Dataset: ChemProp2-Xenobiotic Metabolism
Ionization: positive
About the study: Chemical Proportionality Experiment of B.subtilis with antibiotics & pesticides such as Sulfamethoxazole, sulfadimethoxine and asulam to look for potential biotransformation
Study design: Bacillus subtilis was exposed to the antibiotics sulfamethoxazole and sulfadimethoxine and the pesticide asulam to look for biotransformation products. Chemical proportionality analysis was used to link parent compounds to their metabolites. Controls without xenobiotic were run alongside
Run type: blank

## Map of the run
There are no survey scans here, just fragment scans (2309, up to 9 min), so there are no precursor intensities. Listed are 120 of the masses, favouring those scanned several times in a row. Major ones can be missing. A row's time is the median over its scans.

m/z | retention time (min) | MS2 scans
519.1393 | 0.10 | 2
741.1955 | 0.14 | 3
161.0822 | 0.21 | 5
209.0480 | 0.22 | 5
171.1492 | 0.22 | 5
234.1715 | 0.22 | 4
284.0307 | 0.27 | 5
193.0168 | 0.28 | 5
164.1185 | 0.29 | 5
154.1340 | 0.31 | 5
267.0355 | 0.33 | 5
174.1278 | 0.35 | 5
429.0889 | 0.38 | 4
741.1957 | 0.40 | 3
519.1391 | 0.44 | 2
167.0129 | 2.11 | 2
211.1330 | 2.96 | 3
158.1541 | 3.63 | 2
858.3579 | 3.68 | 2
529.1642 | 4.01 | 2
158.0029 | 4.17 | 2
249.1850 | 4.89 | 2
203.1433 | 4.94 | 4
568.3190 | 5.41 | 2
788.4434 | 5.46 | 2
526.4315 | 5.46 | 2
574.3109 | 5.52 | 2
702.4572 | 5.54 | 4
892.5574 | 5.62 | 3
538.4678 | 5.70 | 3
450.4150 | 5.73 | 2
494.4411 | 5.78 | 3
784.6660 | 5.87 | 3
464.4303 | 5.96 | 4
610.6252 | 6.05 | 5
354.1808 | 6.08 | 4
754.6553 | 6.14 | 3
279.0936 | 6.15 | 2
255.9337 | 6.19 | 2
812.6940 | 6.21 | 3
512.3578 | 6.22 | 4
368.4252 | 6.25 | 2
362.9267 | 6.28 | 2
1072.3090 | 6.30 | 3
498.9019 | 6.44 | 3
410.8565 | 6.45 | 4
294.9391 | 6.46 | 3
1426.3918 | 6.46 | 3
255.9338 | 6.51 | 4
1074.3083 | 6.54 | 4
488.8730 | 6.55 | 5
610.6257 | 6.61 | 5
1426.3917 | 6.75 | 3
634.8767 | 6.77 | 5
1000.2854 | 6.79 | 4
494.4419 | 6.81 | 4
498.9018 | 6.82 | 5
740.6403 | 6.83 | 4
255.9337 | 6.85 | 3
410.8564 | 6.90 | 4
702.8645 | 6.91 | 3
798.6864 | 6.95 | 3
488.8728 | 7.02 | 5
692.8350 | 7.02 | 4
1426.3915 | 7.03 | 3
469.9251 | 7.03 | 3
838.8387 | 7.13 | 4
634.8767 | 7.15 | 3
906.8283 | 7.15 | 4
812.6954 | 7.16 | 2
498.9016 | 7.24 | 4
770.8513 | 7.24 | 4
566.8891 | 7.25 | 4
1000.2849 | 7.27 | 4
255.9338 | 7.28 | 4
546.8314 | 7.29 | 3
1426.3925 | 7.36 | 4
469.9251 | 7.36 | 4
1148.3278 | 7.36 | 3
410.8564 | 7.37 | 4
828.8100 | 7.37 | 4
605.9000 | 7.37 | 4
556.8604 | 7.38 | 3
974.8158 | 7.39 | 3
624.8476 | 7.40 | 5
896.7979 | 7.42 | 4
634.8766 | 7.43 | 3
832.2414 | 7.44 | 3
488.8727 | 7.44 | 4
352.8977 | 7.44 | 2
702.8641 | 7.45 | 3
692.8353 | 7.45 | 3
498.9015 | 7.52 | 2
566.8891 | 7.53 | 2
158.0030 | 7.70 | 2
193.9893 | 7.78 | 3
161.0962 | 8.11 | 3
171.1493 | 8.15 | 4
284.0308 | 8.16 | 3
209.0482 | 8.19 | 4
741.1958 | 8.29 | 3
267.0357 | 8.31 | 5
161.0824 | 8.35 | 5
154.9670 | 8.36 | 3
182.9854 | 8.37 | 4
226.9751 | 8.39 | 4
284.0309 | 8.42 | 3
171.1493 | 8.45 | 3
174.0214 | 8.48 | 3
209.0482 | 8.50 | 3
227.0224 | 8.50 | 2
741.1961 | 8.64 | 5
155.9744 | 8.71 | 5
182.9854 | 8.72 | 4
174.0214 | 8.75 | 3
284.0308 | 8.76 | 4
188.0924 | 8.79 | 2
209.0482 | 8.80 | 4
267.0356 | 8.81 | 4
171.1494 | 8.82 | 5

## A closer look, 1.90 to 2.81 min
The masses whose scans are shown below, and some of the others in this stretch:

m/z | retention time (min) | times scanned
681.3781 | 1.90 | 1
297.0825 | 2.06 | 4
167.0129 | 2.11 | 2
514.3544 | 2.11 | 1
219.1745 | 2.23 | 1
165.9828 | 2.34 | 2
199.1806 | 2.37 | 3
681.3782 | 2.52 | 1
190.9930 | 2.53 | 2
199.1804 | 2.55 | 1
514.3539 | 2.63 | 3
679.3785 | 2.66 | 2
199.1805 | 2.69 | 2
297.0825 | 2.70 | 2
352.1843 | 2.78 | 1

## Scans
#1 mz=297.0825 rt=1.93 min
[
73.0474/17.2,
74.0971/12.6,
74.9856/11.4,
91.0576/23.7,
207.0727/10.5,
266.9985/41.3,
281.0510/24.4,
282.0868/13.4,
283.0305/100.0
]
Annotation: Probably not a sample metabolite as such: iron adduct ion, FeC10H25O4S+. Confidence 0.68.

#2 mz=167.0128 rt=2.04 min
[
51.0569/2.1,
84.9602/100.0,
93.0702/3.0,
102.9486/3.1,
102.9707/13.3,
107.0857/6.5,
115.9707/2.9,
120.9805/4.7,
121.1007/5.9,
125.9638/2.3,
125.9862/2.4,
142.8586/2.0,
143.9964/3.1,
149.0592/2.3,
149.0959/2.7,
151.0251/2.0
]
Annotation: Likely inorganic or metal-containing ion. Confidence 0.80.

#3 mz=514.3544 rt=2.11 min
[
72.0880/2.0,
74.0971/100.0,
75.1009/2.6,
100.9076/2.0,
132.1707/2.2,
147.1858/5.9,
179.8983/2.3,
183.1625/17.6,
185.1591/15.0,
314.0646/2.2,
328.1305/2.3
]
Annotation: Small ions: 74.0971 C4H12N+. Candidate ion formulas, none certain: C31H48NO5+, score 0.12.

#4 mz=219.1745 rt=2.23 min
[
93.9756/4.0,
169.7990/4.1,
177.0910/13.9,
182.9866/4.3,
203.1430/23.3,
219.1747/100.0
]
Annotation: Composition C15H23O+; not identified further.

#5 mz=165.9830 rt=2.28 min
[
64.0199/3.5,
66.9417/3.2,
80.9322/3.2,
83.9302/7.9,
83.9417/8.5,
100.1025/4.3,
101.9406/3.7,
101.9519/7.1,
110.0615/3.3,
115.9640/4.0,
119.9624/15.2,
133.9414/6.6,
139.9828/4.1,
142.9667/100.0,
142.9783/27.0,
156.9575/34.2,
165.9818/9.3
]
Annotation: Likely inorganic or metal-containing ion. Confidence 0.80.

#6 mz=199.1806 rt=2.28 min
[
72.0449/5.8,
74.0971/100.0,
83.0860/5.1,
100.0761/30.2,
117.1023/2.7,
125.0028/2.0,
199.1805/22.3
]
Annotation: C11H23N2O+; most likely C11H22N2O as [M+H]+. No structure assigned. Confidence 0.96. Likely class: Organic carbonic acids and derivatives.
Peaks: 199.1805 C11H23N2O+ (precursor) | 100.0761 C5H10NO+ loss of C6H13N | 83.0860 C6H11+ | 74.0971 C4H12N+ | 72.0449 C3H6NO+
Structure candidates for C11H22N2O [M+H]+, most likely first: 3-cyclohexyl-1,1-diethylurea, CCN(CC)C(=O)NC1CCCCC1: 0.20 | not listed: 0.80

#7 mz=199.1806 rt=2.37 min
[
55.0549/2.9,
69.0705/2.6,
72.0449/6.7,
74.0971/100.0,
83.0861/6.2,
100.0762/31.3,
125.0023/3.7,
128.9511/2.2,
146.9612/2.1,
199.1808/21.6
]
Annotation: C11H23N2O+; most likely C11H22N2O as [M+H]+. No structure assigned. Confidence 0.96. Likely class: Organic carbonic acids and derivatives.
Peaks: 199.1808 C11H23N2O+ (precursor) | 100.0762 C5H10NO+ loss of C6H13N | 83.0861 C6H11+ | 74.0971 C4H12N+ | 72.0449 C3H6NO+
Structure candidates for C11H22N2O [M+H]+, most likely first: 3-cyclohexyl-1,1-diethylurea, CCN(CC)C(=O)NC1CCCCC1: 0.20 | not listed: 0.80

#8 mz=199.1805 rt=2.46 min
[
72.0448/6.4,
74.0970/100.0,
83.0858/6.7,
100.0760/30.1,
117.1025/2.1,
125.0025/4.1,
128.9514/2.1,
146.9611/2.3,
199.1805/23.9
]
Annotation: C11H23N2O+; most likely C11H22N2O as [M+H]+. No structure assigned. Confidence 0.95. Likely class: Organic carbonic acids and derivatives.
Peaks: 199.1805 C11H23N2O+ (precursor) | 100.0760 C5H10NO+ loss of C6H13N | 83.0858 C6H11+ | 74.0970 C4H12N+ | 72.0448 C3H6NO+
Structure candidates for C11H22N2O [M+H]+, most likely first: 3-cyclohexyl-1,1-diethylurea, CCN(CC)C(=O)NC1CCCCC1: 0.20 | not listed: 0.80

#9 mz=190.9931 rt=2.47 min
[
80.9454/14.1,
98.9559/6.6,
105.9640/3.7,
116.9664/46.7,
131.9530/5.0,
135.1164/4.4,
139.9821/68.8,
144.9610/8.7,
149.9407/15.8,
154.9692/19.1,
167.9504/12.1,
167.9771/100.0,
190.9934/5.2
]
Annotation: Likely inorganic or metal-containing ion. Confidence 0.80.

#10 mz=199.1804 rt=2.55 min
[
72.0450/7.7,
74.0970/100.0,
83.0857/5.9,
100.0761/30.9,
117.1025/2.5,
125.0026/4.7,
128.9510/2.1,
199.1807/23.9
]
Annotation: C11H23N2O+; most likely C11H22N2O as [M+H]+. No structure assigned. Confidence 0.95. Likely class: Organic carbonic acids and derivatives.
Peaks: 199.1807 C11H23N2O+ (precursor) | 100.0761 C5H10NO+ loss of C6H13N | 83.0857 C6H11+ | 74.0970 C4H12N+ | 72.0450 C3H6NO+
Structure candidates for C11H22N2O [M+H]+, most likely first: 3-cyclohexyl-1,1-diethylurea, CCN(CC)C(=O)NC1CCCCC1: 0.20 | not listed: 0.80

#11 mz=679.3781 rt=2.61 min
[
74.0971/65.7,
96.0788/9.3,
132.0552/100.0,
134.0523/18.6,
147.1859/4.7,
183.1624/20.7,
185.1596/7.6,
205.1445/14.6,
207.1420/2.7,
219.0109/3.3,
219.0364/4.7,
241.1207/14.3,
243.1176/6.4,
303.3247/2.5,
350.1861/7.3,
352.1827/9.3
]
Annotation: Small ions: 132.0552 C7H6N3+, 74.0971 C4H12N+.

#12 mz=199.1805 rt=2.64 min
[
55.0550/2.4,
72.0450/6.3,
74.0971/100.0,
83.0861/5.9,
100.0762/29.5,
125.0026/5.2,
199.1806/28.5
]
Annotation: C11H23N2O+; most likely C11H22N2O as [M+H]+. No structure assigned. Confidence 0.96. Likely class: Organic carbonic acids and derivatives.
Peaks: 199.1806 C11H23N2O+ (precursor) | 100.0762 C5H10NO+ loss of C6H13N | 83.0861 C6H11+ | 74.0971 C4H12N+ | 72.0450 C3H6NO+
Structure candidates for C11H22N2O [M+H]+, most likely first: 3-cyclohexyl-1,1-diethylurea, CCN(CC)C(=O)NC1CCCCC1: 0.20 | not listed: 0.80

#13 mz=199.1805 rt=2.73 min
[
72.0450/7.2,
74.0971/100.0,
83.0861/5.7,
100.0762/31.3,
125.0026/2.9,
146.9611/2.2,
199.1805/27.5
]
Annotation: C11H23N2O+; most likely C11H22N2O as [M+H]+. No structure assigned. Confidence 0.96. Likely class: Organic carbonic acids and derivatives.
Peaks: 199.1805 C11H23N2O+ (precursor) | 100.0762 C5H10NO+ loss of C6H13N | 83.0861 C6H11+ | 74.0971 C4H12N+ | 72.0450 C3H6NO+
Structure candidates for C11H22N2O [M+H]+, most likely first: 3-cyclohexyl-1,1-diethylurea, CCN(CC)C(=O)NC1CCCCC1: 0.20 | not listed: 0.80

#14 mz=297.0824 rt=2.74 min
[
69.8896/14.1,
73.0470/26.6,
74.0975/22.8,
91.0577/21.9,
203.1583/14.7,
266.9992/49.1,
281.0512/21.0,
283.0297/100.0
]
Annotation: Probably not a sample metabolite as such: iron adduct ion, FeC10H25O4S+. Confidence 0.68.

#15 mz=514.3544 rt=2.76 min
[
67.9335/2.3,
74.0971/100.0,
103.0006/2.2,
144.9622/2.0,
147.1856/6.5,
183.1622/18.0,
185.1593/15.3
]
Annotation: Small ions: 74.0971 C4H12N+.

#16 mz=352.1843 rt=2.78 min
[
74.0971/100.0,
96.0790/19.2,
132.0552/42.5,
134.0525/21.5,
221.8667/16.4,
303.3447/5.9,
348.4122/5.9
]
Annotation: Small ions: 132.0552 C7H6N3+, 74.0971 C4H12N+.

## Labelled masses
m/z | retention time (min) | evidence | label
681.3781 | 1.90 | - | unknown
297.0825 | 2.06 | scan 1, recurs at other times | probably an iron adduct ion (perhaps background, or a peak's tail)
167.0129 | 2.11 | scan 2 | probably an inorganic or metal-containing ion
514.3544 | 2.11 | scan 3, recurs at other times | unknown (perhaps background, or a peak's tail)
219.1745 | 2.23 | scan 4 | probably C15H23O+
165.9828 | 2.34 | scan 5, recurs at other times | probably an inorganic or metal-containing ion (perhaps background, or a peak's tail)
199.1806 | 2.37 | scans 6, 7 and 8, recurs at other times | probably C11H22N2O [M+H]+ (perhaps background, or a peak's tail)
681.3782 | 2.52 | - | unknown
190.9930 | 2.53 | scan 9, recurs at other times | probably an inorganic or metal-containing ion (perhaps background, or a peak's tail)
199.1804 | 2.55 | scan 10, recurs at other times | probably C11H22N2O [M+H]+ (perhaps background, or a peak's tail)
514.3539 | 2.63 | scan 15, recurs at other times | unknown (perhaps background, or a peak's tail)
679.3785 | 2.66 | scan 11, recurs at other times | unknown (perhaps background, or a peak's tail)
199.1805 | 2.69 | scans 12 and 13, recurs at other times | probably C11H22N2O [M+H]+ (perhaps background, or a peak's tail)
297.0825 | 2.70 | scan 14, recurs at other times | probably an iron adduct ion (perhaps background, or a peak's tail)
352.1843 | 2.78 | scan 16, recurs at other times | unknown (perhaps background, or a peak's tail)